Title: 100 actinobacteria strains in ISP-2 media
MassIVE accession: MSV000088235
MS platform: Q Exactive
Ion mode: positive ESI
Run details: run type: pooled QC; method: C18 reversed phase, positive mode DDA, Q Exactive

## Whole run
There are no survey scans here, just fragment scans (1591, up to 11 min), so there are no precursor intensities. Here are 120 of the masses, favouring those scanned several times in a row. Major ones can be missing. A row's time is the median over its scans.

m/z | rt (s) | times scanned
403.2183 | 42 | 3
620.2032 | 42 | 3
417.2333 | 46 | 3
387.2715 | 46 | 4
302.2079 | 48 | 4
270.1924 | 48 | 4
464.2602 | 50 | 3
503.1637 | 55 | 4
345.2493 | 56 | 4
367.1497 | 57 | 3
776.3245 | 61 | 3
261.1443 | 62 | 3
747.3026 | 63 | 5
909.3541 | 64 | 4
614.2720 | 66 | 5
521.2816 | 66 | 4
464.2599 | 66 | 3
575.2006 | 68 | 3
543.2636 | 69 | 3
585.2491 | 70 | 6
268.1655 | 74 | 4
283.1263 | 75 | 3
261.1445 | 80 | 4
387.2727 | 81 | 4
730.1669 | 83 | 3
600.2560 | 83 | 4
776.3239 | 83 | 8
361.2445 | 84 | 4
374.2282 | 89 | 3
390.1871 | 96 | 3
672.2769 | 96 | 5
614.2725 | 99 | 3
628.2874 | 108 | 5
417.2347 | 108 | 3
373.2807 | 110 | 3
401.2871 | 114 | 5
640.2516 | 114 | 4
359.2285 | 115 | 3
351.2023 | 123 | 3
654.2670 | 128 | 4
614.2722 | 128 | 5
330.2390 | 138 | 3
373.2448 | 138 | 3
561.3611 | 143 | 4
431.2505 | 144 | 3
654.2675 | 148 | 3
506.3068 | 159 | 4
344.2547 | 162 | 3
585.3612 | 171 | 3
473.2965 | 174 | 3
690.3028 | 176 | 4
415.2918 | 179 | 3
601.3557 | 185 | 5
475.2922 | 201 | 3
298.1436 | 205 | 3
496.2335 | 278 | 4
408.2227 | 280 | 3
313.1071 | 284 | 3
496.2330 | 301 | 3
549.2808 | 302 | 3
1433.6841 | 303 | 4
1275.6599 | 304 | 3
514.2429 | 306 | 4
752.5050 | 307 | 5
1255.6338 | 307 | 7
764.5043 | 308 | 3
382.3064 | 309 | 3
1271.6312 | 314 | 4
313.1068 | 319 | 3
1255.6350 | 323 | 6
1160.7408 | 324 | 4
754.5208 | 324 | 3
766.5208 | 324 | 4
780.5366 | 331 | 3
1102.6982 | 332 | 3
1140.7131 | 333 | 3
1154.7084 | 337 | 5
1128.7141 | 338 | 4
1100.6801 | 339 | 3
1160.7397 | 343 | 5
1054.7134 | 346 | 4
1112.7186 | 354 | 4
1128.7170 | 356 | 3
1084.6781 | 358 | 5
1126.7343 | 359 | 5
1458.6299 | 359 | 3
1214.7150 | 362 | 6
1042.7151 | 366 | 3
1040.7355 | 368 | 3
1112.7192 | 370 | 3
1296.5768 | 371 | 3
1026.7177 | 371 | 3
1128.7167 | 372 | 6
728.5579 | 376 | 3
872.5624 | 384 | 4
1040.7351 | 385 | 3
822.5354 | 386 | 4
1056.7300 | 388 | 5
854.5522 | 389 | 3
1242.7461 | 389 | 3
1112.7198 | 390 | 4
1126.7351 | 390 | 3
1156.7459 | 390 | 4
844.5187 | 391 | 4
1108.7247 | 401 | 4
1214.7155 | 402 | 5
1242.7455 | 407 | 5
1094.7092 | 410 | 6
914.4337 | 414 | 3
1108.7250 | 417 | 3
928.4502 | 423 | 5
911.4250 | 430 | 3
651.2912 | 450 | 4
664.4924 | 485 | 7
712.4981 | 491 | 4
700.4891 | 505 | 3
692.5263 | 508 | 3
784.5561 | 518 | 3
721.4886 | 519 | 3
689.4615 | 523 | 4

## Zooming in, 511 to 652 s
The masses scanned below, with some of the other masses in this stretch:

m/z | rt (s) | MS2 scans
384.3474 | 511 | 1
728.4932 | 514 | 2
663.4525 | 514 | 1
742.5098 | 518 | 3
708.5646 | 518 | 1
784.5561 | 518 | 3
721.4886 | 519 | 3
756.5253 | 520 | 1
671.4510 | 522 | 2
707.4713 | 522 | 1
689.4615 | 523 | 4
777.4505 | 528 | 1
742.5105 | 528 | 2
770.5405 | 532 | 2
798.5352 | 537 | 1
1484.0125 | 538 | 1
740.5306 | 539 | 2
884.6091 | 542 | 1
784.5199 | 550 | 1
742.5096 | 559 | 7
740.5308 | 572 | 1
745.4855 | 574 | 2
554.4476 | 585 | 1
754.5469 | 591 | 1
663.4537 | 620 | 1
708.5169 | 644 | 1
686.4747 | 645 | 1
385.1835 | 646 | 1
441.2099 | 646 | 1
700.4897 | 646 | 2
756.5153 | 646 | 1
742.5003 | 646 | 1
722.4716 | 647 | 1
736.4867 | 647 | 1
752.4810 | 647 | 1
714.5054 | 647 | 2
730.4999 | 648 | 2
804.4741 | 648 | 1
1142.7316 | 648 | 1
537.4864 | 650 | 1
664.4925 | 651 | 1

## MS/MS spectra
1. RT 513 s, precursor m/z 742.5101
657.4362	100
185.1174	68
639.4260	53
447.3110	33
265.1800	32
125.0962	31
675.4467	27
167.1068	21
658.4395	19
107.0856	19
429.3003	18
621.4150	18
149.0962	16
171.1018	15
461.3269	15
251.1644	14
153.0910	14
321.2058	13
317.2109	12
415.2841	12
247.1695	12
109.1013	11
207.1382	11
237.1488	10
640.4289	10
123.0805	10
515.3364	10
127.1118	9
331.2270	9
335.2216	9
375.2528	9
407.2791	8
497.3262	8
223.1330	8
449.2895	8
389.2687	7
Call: Tentatively Nigericin, COC1CC(CC2CCC(C)C(C(C)C(=O)O)O2)OC2(OC(C)(C3CCC(C)(C4OC(C5OC(O)(CO)C(C)CC5C)CC4C)O3)CC2C)C1C (C40H68O11, [M+NH4]+). Estimated probability 0.51.
Assigned peaks: 107.0856 C8H11+; 109.1013 C8H13+; 123.0805 C8H11O+; 125.0962 C8H13O+; 127.1118 C8H15O+; 149.0962 C10H13O+; 153.0910 C9H13O2+; 167.1068 C10H15O2+; 171.1018 C9H15O3+; 185.1174 C10H17O3+; 207.1382 C13H19O2+; 223.1330 C13H19O3+; 237.1488 C14H21O3+; 247.1695 C16H23O2+; 251.1644 C15H23O3+; 265.1800 C16H25O3+; 317.2109 C20H29O3+; 321.2058 C19H29O4+; 331.2270 C21H31O3+; 335.2216 C20H31O4+; 375.2528 C23H35O4+; 389.2687 C24H37O4+; 407.2791 C24H39O5+; 447.3110 C27H43O5+; 449.2895 C26H41O6+; 461.3269 C28H45O5+; 639.4260 C39H59O7+; 657.4362 C39H61O8+; 675.4467 C39H63O9+
Possible structures for C40H68O11 [M+NH4]+ (probability): Nigericin, COC1CC(CC2CCC(C)C(C(C)C(=O)O)O2)OC2(OC(C)(C3CCC(C)(C4OC(C5OC(O)(CO)C(C)CC5C)CC4C)O3)CC2C)C1C: 51%; Abierixin, COC1CC(CC(O)CCC(C)C=C(C)C(=O)O)OC2(OC(C)(C3CCC(C)(C4OC(C5OC(O)(CO)C(C)CC5C)CC4C)O3)CC2C)C1C: 14%; none of these: 35%

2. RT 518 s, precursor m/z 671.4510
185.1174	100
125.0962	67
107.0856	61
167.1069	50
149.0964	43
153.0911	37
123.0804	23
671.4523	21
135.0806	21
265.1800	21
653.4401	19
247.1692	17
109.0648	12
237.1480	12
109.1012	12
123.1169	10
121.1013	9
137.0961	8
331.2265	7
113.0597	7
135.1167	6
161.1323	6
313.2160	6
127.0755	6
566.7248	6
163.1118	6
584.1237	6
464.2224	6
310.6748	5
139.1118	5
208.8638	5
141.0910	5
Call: Tentative composition C40H63O8+. This ion alone may not settle the call. Estimated probability 0.83.
Assigned peaks: 107.0856 C8H11+; 109.0648 C7H9O+; 109.1012 C8H13+; 113.0597 C6H9O2+; 121.1013 C9H13+; 123.0804 C8H11O+; 123.1169 C9H15+; 125.0962 C8H13O+; 127.0755 C7H11O2+; 135.0806 C9H11O+; 135.1167 C10H15+; 137.0961 C9H13O+; 139.1118 C9H15O+; 141.0910 C8H13O2+; 149.0964 C10H13O+; 153.0911 C9H13O2+; 161.1323 C12H17+; 163.1118 C11H15O+; 167.1069 C10H15O2+; 185.1174 C10H17O3+; 237.1480 C14H21O3+; 247.1692 C16H23O2+; 265.1800 C16H25O3+; 313.2160 C21H29O2+; 331.2265 C21H31O3+; 653.4401 C40H61O7+ (H2O lost); 671.4523 C40H63O8+ precursor

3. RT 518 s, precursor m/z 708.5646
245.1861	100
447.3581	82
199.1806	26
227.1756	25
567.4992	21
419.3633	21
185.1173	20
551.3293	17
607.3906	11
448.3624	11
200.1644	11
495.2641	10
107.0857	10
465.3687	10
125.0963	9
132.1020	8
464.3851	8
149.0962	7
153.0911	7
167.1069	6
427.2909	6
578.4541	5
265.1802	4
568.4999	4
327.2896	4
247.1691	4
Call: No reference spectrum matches. No formula scored well. Low-mass fragments fit 167.1069 C10H15O2+, 153.0911 C9H13O2+, 149.0962 C10H13O+, 132.1020 C6H14NO2+, 125.0963 C8H13O+, 107.0857 C8H11+.

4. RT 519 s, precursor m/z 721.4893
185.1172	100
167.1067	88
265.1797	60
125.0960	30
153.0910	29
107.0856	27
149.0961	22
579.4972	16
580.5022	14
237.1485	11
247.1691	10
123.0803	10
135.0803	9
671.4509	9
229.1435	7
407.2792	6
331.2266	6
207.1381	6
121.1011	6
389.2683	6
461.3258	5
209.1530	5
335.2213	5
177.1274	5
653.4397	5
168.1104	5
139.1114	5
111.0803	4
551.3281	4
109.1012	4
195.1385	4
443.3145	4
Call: C41H69O10+; most likely C41H68O10 as [M+H]+. No structure assigned. Estimated probability 0.80.
Assigned peaks: 107.0856 C8H11+; 109.1012 C8H13+; 111.0803 C7H11O+; 121.1011 C9H13+; 123.0803 C8H11O+; 125.0960 C8H13O+; 135.0803 C9H11O+; 139.1114 C9H15O+; 149.0961 C10H13O+; 153.0910 C9H13O2+; 167.1067 C10H15O2+; 177.1274 C12H17O+; 185.1172 C10H17O3+; 195.1385 C12H19O2+; 207.1381 C13H19O2+; 209.1530 C13H21O2+; 229.1435 C12H21O4+; 237.1485 C14H21O3+; 247.1691 C16H23O2+; 265.1797 C16H25O3+; 331.2266 C21H31O3+; 335.2213 C20H31O4+; 389.2683 C24H37O4+; 407.2792 C24H39O5+; 443.3145 C28H43O4+; 461.3258 C28H45O5+; 653.4397 C40H61O7+; 671.4509 C40H63O8+
Possible structures for C41H68O10 [M+H]+ (probability): COC(=O)C(C)C1OC(CC2CC(OC)C(C)C3(O2)OC(C)(C2CCC(C)(C4OC(C5OC(C=O)C(C)CC5C)CC4C)O2)CC3C)CCC1C (in silico): 10%; none of these: 90%

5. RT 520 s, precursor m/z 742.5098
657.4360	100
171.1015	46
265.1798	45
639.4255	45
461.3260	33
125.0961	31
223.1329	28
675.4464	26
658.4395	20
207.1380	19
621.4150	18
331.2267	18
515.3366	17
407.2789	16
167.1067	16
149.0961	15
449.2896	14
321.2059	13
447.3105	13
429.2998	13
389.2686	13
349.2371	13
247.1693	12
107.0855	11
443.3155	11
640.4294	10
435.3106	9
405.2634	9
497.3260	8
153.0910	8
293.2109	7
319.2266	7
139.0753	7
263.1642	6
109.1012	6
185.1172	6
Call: Tentatively Nigericin, COC1CC(CC2CCC(C)C(C(C)C(=O)O)O2)OC2(OC(C)(C3CCC(C)(C4OC(C5OC(O)(CO)C(C)CC5C)CC4C)O3)CC2C)C1C (C40H68O11, [M+NH4]+). Estimated probability 0.53.
Assigned peaks: 107.0855 C8H11+; 109.1012 C8H13+; 125.0961 C8H13O+; 139.0753 C8H11O2+; 149.0961 C10H13O+; 153.0910 C9H13O2+; 167.1067 C10H15O2+; 171.1015 C9H15O3+; 185.1172 C10H17O3+; 207.1380 C13H19O2+; 223.1329 C13H19O3+; 247.1693 C16H23O2+; 263.1642 C16H23O3+; 265.1798 C16H25O3+; 293.2109 C18H29O3+; 319.2266 C20H31O3+; 321.2059 C19H29O4+; 331.2267 C21H31O3+; 349.2371 C21H33O4+; 389.2686 C24H37O4+; 405.2634 C24H37O5+; 407.2789 C24H39O5+; 435.3106 C26H43O5+; 447.3105 C27H43O5+; 449.2896 C26H41O6+; 461.3260 C28H45O5+; 639.4255 C39H59O7+; 657.4360 C39H61O8+; 675.4464 C39H63O9+
Possible structures for C40H68O11 [M+NH4]+ (probability): Nigericin, COC1CC(CC2CCC(C)C(C(C)C(=O)O)O2)OC2(OC(C)(C3CCC(C)(C4OC(C5OC(O)(CO)C(C)CC5C)CC4C)O3)CC2C)C1C: 53%; Abierixin, COC1CC(CC(O)CCC(C)C=C(C)C(=O)O)OC2(OC(C)(C3CCC(C)(C4OC(C5OC(O)(CO)C(C)CC5C)CC4C)O3)CC2C)C1C: 14%; none of these: 33%

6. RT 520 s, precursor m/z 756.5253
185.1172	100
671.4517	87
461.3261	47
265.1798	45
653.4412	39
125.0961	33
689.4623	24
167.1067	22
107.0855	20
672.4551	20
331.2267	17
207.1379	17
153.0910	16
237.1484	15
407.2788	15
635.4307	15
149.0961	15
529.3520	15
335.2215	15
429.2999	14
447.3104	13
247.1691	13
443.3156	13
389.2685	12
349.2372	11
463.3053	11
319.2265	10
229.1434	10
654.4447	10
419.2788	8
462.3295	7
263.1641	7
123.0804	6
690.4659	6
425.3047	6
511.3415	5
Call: C41H74NO11+; most likely C41H70O11 as [M+NH4]+. No structure assigned. Estimated probability 0.97.
Assigned peaks: 107.0855 C8H11+; 123.0804 C8H11O+; 125.0961 C8H13O+; 149.0961 C10H13O+; 153.0910 C9H13O2+; 167.1067 C10H15O2+; 185.1172 C10H17O3+; 207.1379 C13H19O2+; 229.1434 C12H21O4+; 237.1484 C14H21O3+; 247.1691 C16H23O2+; 263.1641 C16H23O3+; 265.1798 C16H25O3+; 319.2265 C20H31O3+; 331.2267 C21H31O3+; 335.2215 C20H31O4+; 349.2372 C21H33O4+; 389.2685 C24H37O4+; 407.2788 C24H39O5+; 419.2788 C25H39O5+; 447.3104 C27H43O5+; 461.3261 C28H45O5+; 463.3053 C27H43O6+; 653.4412 C40H61O7+; 671.4517 C40H63O8+; 689.4623 C40H65O9+
Possible structures for C41H70O11 [M+NH4]+ (probability): COC(=O)C(C)C1OC(CC2CC(OC)C(C)C3(O2)OC(C)(C2CCC(C)(C4OC(C5OC(O)(CO)C(C)CC5C)CC4C)O2)CC3C)CCC1C (in silico): 6%; COC1CC(CC2CCC(C)C(C(C)C(=O)O)O2)OC2(OC(C)(C3CCC(C)(C4OC(C5OC(CO)(OC)C(C)CC5C)CC4C)O3)CC2C)C1C: 5%; COCC1(O)OC(C2CC(C)C(C3(C)CCC(C4(C)CC(C)C5(OC(CC6CCC(C)C(C(C)C(=O)O)O6)CC(OC)C5C)O4)O3)O2)C(C)CC1C: 4%; none of these: 85%

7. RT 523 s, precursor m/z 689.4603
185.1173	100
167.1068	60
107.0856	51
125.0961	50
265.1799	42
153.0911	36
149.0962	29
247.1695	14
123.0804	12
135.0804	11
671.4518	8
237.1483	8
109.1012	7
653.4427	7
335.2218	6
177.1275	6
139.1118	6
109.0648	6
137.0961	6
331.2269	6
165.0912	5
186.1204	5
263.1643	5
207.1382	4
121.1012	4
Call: C40H65O9+; most likely C40H64O9 as [M+H]+. No structure assigned. Estimated probability 0.74.
Assigned peaks: 107.0856 C8H11+; 109.0648 C7H9O+; 109.1012 C8H13+; 121.1012 C9H13+; 123.0804 C8H11O+; 125.0961 C8H13O+; 135.0804 C9H11O+; 137.0961 C9H13O+; 139.1118 C9H15O+; 149.0962 C10H13O+; 153.0911 C9H13O2+; 165.0912 C10H13O2+; 167.1068 C10H15O2+; 177.1275 C12H17O+; 185.1173 C10H17O3+; 207.1382 C13H19O2+; 237.1483 C14H21O3+; 247.1695 C16H23O2+; 263.1643 C16H23O3+; 265.1799 C16H25O3+; 331.2269 C21H31O3+; 335.2218 C20H31O4+; 653.4427 C40H61O7+ (2 H2O lost); 671.4518 C40H63O8+ (H2O lost)

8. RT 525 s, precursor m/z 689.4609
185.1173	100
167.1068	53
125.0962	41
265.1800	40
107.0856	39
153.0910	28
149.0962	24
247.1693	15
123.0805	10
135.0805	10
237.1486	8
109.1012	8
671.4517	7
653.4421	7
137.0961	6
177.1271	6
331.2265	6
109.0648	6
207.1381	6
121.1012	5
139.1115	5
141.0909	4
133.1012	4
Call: C40H65O9+; most likely C40H64O9 as [M+H]+. No structure assigned. Estimated probability 0.74.
Assigned peaks: 107.0856 C8H11+; 109.0648 C7H9O+; 109.1012 C8H13+; 121.1012 C9H13+; 123.0805 C8H11O+; 125.0962 C8H13O+; 133.1012 C10H13+; 135.0805 C9H11O+; 137.0961 C9H13O+; 139.1115 C9H15O+; 141.0909 C8H13O2+; 149.0962 C10H13O+; 153.0910 C9H13O2+; 167.1068 C10H15O2+; 177.1271 C12H17O+; 185.1173 C10H17O3+; 207.1381 C13H19O2+; 237.1486 C14H21O3+; 247.1693 C16H23O2+; 265.1800 C16H25O3+; 331.2265 C21H31O3+; 653.4421 C40H61O7+ (2 H2O lost); 671.4517 C40H63O8+ (H2O lost)

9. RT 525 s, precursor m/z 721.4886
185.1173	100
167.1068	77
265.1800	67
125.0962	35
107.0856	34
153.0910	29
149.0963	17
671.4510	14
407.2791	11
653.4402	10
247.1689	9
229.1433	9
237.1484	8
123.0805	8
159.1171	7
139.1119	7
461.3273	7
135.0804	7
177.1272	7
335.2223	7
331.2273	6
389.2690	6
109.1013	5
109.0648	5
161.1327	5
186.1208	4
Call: C41H69O10+; most likely C41H68O10 as [M+H]+. No structure assigned. Estimated probability 0.80.
Assigned peaks: 107.0856 C8H11+; 109.0648 C7H9O+; 109.1013 C8H13+; 123.0805 C8H11O+; 125.0962 C8H13O+; 135.0804 C9H11O+; 139.1119 C9H15O+; 149.0963 C10H13O+; 153.0910 C9H13O2+; 159.1171 C12H15+; 161.1327 C12H17+; 167.1068 C10H15O2+; 177.1272 C12H17O+; 185.1173 C10H17O3+; 229.1433 C12H21O4+; 237.1484 C14H21O3+; 247.1689 C16H23O2+; 265.1800 C16H25O3+; 331.2273 C21H31O3+; 335.2223 C20H31O4+; 389.2690 C24H37O4+; 407.2791 C24H39O5+; 461.3273 C28H45O5+; 653.4402 C40H61O7+; 671.4510 C40H63O8+
Possible structures for C41H68O10 [M+H]+ (probability): COC(=O)C(C)C1OC(CC2CC(OC)C(C)C3(O2)OC(C)(C2CCC(C)(C4OC(C5OC(C=O)C(C)CC5C)CC4C)O2)CC3C)CCC1C (in silico): 10%; none of these: 90%

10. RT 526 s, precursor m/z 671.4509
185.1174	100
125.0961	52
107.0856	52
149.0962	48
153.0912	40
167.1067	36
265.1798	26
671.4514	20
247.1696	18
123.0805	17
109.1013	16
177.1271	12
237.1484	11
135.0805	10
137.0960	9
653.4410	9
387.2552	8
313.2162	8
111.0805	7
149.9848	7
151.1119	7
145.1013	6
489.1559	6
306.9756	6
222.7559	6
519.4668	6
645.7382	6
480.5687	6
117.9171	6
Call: Elutes with scan 7, and the two masses fit one molecule, C40H64O9, as [M+H]+ there and [M+H-H2O]+ here. The ion is then C40H63O8+.
Assigned peaks: 107.0856 C8H11+; 109.1013 C8H13+; 111.0805 C7H11O+; 123.0805 C8H11O+; 125.0961 C8H13O+; 135.0805 C9H11O+; 137.0960 C9H13O+; 145.1013 C11H13+; 149.0962 C10H13O+; 151.1119 C10H15O+; 153.0912 C9H13O2+; 167.1067 C10H15O2+; 177.1271 C12H17O+; 185.1174 C10H17O3+; 237.1484 C14H21O3+; 247.1696 C16H23O2+; 265.1798 C16H25O3+; 313.2162 C21H29O2+; 653.4410 C40H61O7+ (H2O lost); 671.4514 C40H63O8+ precursor

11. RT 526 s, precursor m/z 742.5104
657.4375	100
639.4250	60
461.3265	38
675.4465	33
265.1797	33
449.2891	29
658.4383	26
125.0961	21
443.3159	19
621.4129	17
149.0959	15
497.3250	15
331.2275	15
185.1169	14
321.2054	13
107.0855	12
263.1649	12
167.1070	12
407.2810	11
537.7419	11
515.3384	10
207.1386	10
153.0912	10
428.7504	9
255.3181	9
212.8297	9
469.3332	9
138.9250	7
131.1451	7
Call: Tentatively Nigericin, COC1CC(CC2CCC(C)C(C(C)C(=O)O)O2)OC2(OC(C)(C3CCC(C)(C4OC(C5OC(O)(CO)C(C)CC5C)CC4C)O3)CC2C)C1C (C40H68O11, [M+NH4]+). Estimated probability 0.52.
Assigned peaks: 107.0855 C8H11+; 125.0961 C8H13O+; 149.0959 C10H13O+; 153.0912 C9H13O2+; 167.1070 C10H15O2+; 185.1169 C10H17O3+; 207.1386 C13H19O2+; 263.1649 C16H23O3+; 265.1797 C16H25O3+; 321.2054 C19H29O4+; 331.2275 C21H31O3+; 407.2810 C27H37NO2+•; 449.2891 C26H41O6+; 461.3265 C28H45O5+; 639.4250 C39H59O7+; 657.4375 C39H61O8+; 675.4465 C39H63O9+
Possible structures for C40H68O11 [M+NH4]+ (probability): Nigericin, COC1CC(CC2CCC(C)C(C(C)C(=O)O)O2)OC2(OC(C)(C3CCC(C)(C4OC(C5OC(O)(CO)C(C)CC5C)CC4C)O3)CC2C)C1C: 52%; Abierixin, COC1CC(CC(O)CCC(C)C=C(C)C(=O)O)OC2(OC(C)(C3CCC(C)(C4OC(C5OC(O)(CO)C(C)CC5C)CC4C)O3)CC2C)C1C: 14%; none of these: 34%

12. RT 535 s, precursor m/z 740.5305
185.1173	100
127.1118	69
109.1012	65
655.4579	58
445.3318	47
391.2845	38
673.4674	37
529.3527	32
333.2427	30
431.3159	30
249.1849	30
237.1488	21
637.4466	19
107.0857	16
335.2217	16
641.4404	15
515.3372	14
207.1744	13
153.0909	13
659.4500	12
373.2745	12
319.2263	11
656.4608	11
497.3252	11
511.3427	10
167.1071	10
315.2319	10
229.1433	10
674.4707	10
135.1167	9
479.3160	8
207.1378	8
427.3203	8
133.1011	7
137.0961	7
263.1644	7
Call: [M+NH4]+ of C41H70O10; a weak lead is Grisorixin methyl ester, COC(=O)C(C)C1OC(CC2CC(OC)C(C)C3(O2)OC(C)(C2CCC(C)(C4OC(C5OC(C)(O)C(C)CC5C)CC4C)O2)CC3C)CCC1C or something close to it. Estimated probability 0.52.
Assigned peaks: 107.0857 C8H11+; 109.1012 C8H13+; 127.1118 C8H15O+; 133.1011 C10H13+; 135.1167 C10H15+; 137.0961 C9H13O+; 153.0909 C9H13O2+; 167.1071 C10H15O2+; 185.1173 C10H17O3+; 207.1378 C13H19O2+; 207.1744 C14H23O+; 229.1433 C12H21O4+; 237.1488 C14H21O3+; 249.1849 C16H25O2+; 263.1644 C16H23O3+; 315.2319 C21H31O2+; 319.2263 C20H31O3+; 333.2427 C21H33O3+; 335.2217 C20H31O4+; 373.2745 C24H37O3+; 391.2845 C24H39O4+; 431.3159 C27H43O4+; 445.3318 C28H45O4+; 637.4466 C40H61O6+; 641.4404 C39H61O7+; 655.4579 C40H63O7+; 659.4500 C39H63O8+; 673.4674 C40H65O8+
Possible structures for C41H70O10 [M+NH4]+ (probability): Grisorixin methyl ester, COC(=O)C(C)C1OC(CC2CC(OC)C(C)C3(O2)OC(C)(C2CCC(C)(C4OC(C5OC(C)(O)C(C)CC5C)CC4C)O2)CC3C)CCC1C: 9%; Nigericin, (28S)-, COC1CC(CC2CCC(C)C(C(C)C(C)=O)O2)OC2(OC(C)(C3CCC(C)(C4OC(C5OC(O)(CO)C(C)CC5C)CC4C)O3)CC2C)C1C: 3%; none of these: 88%

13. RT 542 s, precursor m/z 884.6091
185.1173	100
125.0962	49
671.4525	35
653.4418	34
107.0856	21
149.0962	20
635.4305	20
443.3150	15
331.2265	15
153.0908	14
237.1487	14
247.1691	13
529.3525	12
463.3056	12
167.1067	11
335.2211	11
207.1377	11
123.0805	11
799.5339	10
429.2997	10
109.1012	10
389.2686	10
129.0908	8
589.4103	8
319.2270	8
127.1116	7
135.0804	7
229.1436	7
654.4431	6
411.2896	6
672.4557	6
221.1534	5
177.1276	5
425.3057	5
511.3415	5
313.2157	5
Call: Tentative composition C48H86NO13+. This ion alone may not settle the call. Estimated probability 0.65.
Assigned peaks: 107.0856 C8H11+; 109.1012 C8H13+; 123.0805 C8H11O+; 125.0962 C8H13O+; 127.1116 C8H15O+; 129.0908 C7H13O2+; 135.0804 C9H11O+; 149.0962 C10H13O+; 153.0908 C9H13O2+; 167.1067 C10H15O2+; 177.1276 C12H17O+; 185.1173 C10H17O3+; 207.1377 C13H19O2+; 221.1534 C14H21O2+; 229.1436 C12H21O4+; 237.1487 C14H21O3+; 247.1691 C16H23O2+; 313.2157 C21H29O2+; 319.2270 C20H31O3+; 331.2265 C21H31O3+; 335.2211 C20H31O4+; 389.2686 C24H37O4+; 411.2896 C27H39O3+; 425.3057 C28H41O3+; 429.2997 C27H41O4+; 443.3150 C28H43O4+; 463.3056 C27H43O6+; 589.4103 C35H57O7+; 799.5339 C47H75O10+

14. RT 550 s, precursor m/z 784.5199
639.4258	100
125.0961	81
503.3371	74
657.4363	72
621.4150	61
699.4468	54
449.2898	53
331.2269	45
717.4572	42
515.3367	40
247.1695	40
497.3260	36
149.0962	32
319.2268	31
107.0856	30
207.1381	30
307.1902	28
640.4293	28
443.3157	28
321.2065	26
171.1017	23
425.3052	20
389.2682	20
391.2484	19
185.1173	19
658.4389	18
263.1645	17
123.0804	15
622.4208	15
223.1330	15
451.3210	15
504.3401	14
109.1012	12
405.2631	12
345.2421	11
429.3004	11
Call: [M+NH4]+ of C42H70O12; a weak lead is COC1CC(CC2CCC(C)C(C(C)C(=O)O)O2)OC2(OC(C)(C3CCC(C)(C4OC(C5OC(O)(COC(C)=O)C(C)CC5C)CC4C)O3)CC2C)C1C or something close to it. Estimated probability 0.51.
Assigned peaks: 107.0856 C8H11+; 109.1012 C8H13+; 123.0804 C8H11O+; 125.0961 C8H13O+; 149.0962 C10H13O+; 171.1017 C9H15O3+; 185.1173 C10H17O3+; 207.1381 C13H19O2+; 223.1330 C13H19O3+; 247.1695 C16H23O2+; 263.1645 C16H23O3+; 307.1902 C18H27O4+; 319.2268 C20H31O3+; 321.2065 C19H29O4+; 331.2269 C21H31O3+; 345.2421 C22H33O3+; 389.2682 C24H37O4+; 391.2484 C23H35O5+; 405.2631 C24H37O5+; 425.3052 C28H41O3+; 429.3004 C27H41O4+; 443.3157 C28H43O4+; 449.2898 C26H41O6+; 503.3371 C30H47O6+; 621.4150 C39H57O6+; 639.4258 C39H59O7+; 657.4363 C39H61O8+; 699.4468 C41H63O9+; 717.4572 C41H65O10+
Possible structures for C42H70O12 [M+NH4]+ (probability): COC1CC(CC2CCC(C)C(C(C)C(=O)O)O2)OC2(OC(C)(C3CCC(C)(C4OC(C5OC(O)(COC(C)=O)C(C)CC5C)CC4C)O3)CC2C)C1C: 13%; none of these: 87%

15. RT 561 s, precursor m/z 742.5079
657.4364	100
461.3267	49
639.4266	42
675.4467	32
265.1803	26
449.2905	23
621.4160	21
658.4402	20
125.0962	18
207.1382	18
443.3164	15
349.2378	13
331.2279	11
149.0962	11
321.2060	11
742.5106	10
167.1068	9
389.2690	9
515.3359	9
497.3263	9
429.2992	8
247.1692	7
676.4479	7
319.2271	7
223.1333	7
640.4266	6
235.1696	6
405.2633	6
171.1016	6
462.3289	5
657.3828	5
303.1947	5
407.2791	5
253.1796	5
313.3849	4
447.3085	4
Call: Tentatively Nigericin, COC1CC(CC2CCC(C)C(C(C)C(=O)O)O2)OC2(OC(C)(C3CCC(C)(C4OC(C5OC(O)(CO)C(C)CC5C)CC4C)O3)CC2C)C1C (C40H68O11, [M+NH4]+). Estimated probability 0.54.
Assigned peaks: 125.0962 C8H13O+; 149.0962 C10H13O+; 167.1068 C10H15O2+; 171.1016 C9H15O3+; 207.1382 C13H19O2+; 223.1333 C13H19O3+; 235.1696 C15H23O2+; 247.1692 C16H23O2+; 253.1796 C15H25O3+; 265.1803 C16H25O3+; 303.1947 C19H27O3+; 319.2271 C20H31O3+; 321.2060 C19H29O4+; 331.2279 C21H31O3+; 349.2378 C21H33O4+; 389.2690 C24H37O4+; 405.2633 C24H37O5+; 407.2791 C24H39O5+; 449.2905 C26H41O6+; 461.3267 C28H45O5+; 639.4266 C39H59O7+; 657.4364 C39H61O8+; 675.4467 C39H63O9+; 742.5106 C40H72NO11+ precursor
Possible structures for C40H68O11 [M+NH4]+ (probability): Nigericin, COC1CC(CC2CCC(C)C(C(C)C(=O)O)O2)OC2(OC(C)(C3CCC(C)(C4OC(C5OC(O)(CO)C(C)CC5C)CC4C)O3)CC2C)C1C: 54%; Abierixin, COC1CC(CC(O)CCC(C)C=C(C)C(=O)O)OC2(OC(C)(C3CCC(C)(C4OC(C5OC(O)(CO)C(C)CC5C)CC4C)O3)CC2C)C1C: 14%; none of these: 32%

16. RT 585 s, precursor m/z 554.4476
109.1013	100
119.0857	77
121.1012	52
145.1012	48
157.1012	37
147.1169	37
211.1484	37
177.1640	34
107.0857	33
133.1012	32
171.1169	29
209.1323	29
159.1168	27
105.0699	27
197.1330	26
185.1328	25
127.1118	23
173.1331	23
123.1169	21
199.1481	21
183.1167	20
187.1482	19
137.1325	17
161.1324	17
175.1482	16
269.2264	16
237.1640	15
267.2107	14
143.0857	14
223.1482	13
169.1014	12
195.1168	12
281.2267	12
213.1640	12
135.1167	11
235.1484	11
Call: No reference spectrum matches. No formula scored well. Low-mass fragments fit 173.1331 C13H17+, 171.1169 C13H15+, 169.1014 C13H13+, 161.1324 C12H17+, 159.1168 C12H15+, 157.1012 C12H13+, 147.1169 C11H15+, 145.1012 C11H13+, 143.0857 C11H11+, 137.1325 C10H17+, 135.1167 C10H15+, 133.1012 C10H13+, 127.1118 C8H15O+, 123.1169 C9H15+, 121.1012 C9H13+, 119.0857 C9H11+, 109.1013 C8H13+, 107.0857 C8H11+, 105.0699 C8H9+.

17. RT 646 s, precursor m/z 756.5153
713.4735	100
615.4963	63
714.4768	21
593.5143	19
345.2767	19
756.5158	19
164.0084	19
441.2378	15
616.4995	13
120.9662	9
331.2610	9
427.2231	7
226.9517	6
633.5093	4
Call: Likely the lipid PE 34:1;O (C39H76NO9P, [M+Na]+). Estimated probability 0.74.
Assigned peaks: 164.0084 C2H8NNaO4P+; 331.2610 C20H36NaO2+; 345.2767 C21H38NaO2+; 427.2231 C20H37NaO6P+; 441.2378 C21H39NaO6P+; 593.5143 C37H69O5+ (C2H7NNaO4P lost); 615.4963 C37H68NaO5+ (C2H8NO4P lost); 713.4735 C37H71NaO9P+ (C2H5N lost); 756.5158 C39H76NNaO9P+ precursor

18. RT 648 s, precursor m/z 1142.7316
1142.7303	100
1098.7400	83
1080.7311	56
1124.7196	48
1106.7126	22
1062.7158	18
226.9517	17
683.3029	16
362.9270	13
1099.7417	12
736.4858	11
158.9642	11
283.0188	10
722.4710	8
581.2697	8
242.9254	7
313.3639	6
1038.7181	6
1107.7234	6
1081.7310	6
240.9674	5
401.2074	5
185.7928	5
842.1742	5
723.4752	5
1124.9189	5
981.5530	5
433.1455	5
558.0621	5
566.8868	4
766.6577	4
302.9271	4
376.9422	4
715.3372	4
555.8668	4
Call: [M+H]+ of C59H103N3O18; a weak lead is Niphimycin, CNC(=N)NCCCC=CCCCC(C)CC(C)C1OC(=O)C(C)C(O)C=CC(C)C(O)CC(O)C(C)C(O)CCC(C)C(O)CC2(O)OC(CC(OC(=O)CC(=O)O)CC(O)CC(O)C(C)C(O)C=CC=CC1C)CC(O)C2O or something close to it. Estimated probability 0.51.
Assigned peaks: 401.2074 C22H29N2O5+; 433.1455 C17H25N2O11+; 683.3029 C32H47N2O14+; 736.4858 C37H70NO13+; 766.6577 C46H88NO7+; 1038.7181 C56H100N3O14+ (C3H4O4 lost); 1062.7158 C55H102N2O17+•; 1080.7311 C58H102N3O15+ (CH2O3 lost); 1098.7400 C58H104N3O16+ (CO2 lost); 1106.7126 C59H100N3O16+ (2 H2O lost); 1124.7196 C59H102N3O17+ (H2O lost); 1142.7303 C59H104N3O18+ precursor
Possible structures for C59H103N3O18 [M+H]+ (probability): Niphimycin, CNC(=N)NCCCC=CCCCC(C)CC(C)C1OC(=O)C(C)C(O)C=CC(C)C(O)CC(O)C(C)C(O)CCC(C)C(O)CC2(O)OC(CC(OC(=O)CC(=O)O)CC(O)CC(O)C(C)C(O)C=CC=CC1C)CC(O)C2O: 23%; Scopafungin, CC(CCCC=CCCCN(C)C(=N)N)CC(C)C1OC(=O)C(C)C(O)C=CC(C)C(O)C(C)C(O)C(C)C(O)CCCC(O)CC2(O)OC(CC(OC(=O)CC(=O)O)CC(O)CC(O)C(C)C(O)C=CC=CC1C)CC(O)C2O: 21%; niphimycin C, CN=C(N)NCCCC=CCCCC(C)CC(C)C1OC(=O)C(C)C(O)C=CC(C)C(O)CC(O)C(C)C(O)CCC(C)C(O)CC2(O)OC(CC(O)CC(OC(=O)CC(=O)O)CC(O)C(C)C(O)C=CC=CC1C)CC(O)C2O: 11%; none of these: 45%

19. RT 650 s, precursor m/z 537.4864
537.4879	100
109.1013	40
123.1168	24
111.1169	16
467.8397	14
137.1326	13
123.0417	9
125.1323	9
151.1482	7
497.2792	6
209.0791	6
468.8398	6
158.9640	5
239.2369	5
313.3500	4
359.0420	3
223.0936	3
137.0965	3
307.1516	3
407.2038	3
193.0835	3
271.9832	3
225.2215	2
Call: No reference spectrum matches. Ranked ion formulas (unconfirmed): C34H65O4+ 0.19. Low-mass fragments fit 151.1482 C11H19+, 137.1326 C10H17+, 137.0965 C9H13O+, 125.1323 C9H17+, 123.1168 C9H15+, 111.1169 C8H15+, 109.1013 C8H13+.

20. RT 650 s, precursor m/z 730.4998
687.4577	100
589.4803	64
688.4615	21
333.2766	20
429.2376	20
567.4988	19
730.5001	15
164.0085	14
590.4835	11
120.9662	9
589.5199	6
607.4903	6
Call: Likely the lipid PE 32:0;O (C37H74NO9P, [M+Na]+). Estimated probability 0.88.
Assigned peaks: 164.0085 C2H8NNaO4P+; 333.2766 C20H38NaO2+; 429.2376 C20H39NaO6P+; 567.4988 C35H67O5+ (C2H7NNaO4P lost); 589.4803 C35H66NaO5+ (C2H8NO4P lost); 607.4903 C35H68NaO6+ (C2H6NO3P lost); 687.4577 C35H69NaO9P+ (C2H5N lost); 730.5001 C37H74NNaO9P+ precursor

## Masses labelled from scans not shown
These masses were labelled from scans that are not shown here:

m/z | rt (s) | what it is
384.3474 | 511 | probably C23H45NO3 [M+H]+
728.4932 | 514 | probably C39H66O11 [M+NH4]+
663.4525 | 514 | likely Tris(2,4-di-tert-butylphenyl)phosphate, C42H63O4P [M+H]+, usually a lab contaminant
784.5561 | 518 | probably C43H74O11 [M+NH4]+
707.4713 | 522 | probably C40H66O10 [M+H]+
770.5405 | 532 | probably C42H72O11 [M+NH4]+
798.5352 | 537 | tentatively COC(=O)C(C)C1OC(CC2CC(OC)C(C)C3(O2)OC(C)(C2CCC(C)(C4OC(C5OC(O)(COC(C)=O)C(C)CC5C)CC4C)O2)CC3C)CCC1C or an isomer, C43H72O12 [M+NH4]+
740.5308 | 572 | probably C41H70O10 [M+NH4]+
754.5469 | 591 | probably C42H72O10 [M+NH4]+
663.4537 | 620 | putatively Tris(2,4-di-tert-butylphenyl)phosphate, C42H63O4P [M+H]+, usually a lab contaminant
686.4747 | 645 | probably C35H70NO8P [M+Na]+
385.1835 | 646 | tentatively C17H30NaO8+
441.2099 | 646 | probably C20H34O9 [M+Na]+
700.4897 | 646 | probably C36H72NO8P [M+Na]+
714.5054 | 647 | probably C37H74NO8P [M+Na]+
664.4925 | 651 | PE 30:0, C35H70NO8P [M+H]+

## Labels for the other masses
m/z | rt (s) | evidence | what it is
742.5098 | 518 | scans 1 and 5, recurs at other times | tentatively Nigericin, C40H68O11 [M+NH4]+ (perhaps background, or a peak's tail)
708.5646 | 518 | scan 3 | unknown
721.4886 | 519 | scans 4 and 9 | probably C41H68O10 [M+H]+
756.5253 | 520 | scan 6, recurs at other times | probably C41H70O11 [M+NH4]+ (perhaps background, or a peak's tail)
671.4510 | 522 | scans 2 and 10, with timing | probably [M+H-2H2O]+ of the molecule that gives 707.4713 (C40H66O10)
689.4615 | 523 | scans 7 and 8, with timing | probably [M+H-H2O]+ of the molecule that gives 707.4713 (C40H66O10)
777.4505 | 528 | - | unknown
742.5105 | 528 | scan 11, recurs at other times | tentatively Nigericin, C40H68O11 [M+NH4]+ (perhaps background, or a peak's tail)
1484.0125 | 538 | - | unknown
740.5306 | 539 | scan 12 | tentatively Grisorixin methyl ester or an isomer, C41H70O10 [M+NH4]+
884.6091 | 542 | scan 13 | tentatively C48H86NO13+
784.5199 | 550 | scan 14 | tentatively COC1CC(CC2CCC(C)C(C(C)C(=O)O)O2)OC2(OC(C)(C3CCC(C)(C4OC(C5OC(O)(COC(C)=O)C(C)CC5C)CC4C)O3)CC2C)C1C or an isomer, C42H70O12 [M+NH4]+
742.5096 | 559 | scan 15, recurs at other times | tentatively Nigericin, C40H68O11 [M+NH4]+ (perhaps background, or a peak's tail)
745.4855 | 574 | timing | probably [M+Na]+ of the molecule that gives 740.5308 (C41H70O10)
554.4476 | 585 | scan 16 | unknown
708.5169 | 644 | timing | probably [M+H]+ of the molecule that gives 730.4999 (likely PE 32:0;O)
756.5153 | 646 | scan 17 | likely PE 34:1;O, C39H76NO9P [M+Na]+
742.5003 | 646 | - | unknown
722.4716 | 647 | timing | probably [M+2Na-H]+ of the molecule that gives 700.4897 (C36H72NO8P)
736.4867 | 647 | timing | probably [M+2Na-H]+ of the molecule that gives 714.5054 (C37H74NO8P)
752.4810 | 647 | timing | probably [M+2Na-H]+ of the molecule that gives 730.4999 (likely PE 32:0;O)
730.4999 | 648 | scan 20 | likely PE 32:0;O, C37H74NO9P [M+Na]+
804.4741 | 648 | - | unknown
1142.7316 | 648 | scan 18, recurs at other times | tentatively Niphimycin or an isomer, C59H103N3O18 [M+H]+ (perhaps background, or a peak's tail)
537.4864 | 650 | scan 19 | unknown

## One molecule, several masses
- At 522 s, 3 masses probably come from one molecule, C40H66O10: 707.4713 [M+H]+, 689.4615 [M+H-H2O]+ and 671.4510 [M+H-2H2O]+.
- At 572 s, 2 masses probably come from one molecule, C41H70O10: 740.5308 [M+NH4]+ and 745.4855 [M+Na]+.
- At 646 s, 2 masses probably come from one molecule, C36H72NO8P: 700.4897 [M+Na]+ and 722.4716 [M+2Na-H]+.
- At 647 s, 2 masses probably come from one molecule, C37H74NO8P: 714.5054 [M+Na]+ and 736.4867 [M+2Na-H]+.
- At 648 s, 3 masses probably come from one molecule, likely PE 32:0;O (C37H74NO9P): 730.4999 [M+Na]+, 708.5169 [M+H]+ and 752.4810 [M+2Na-H]+.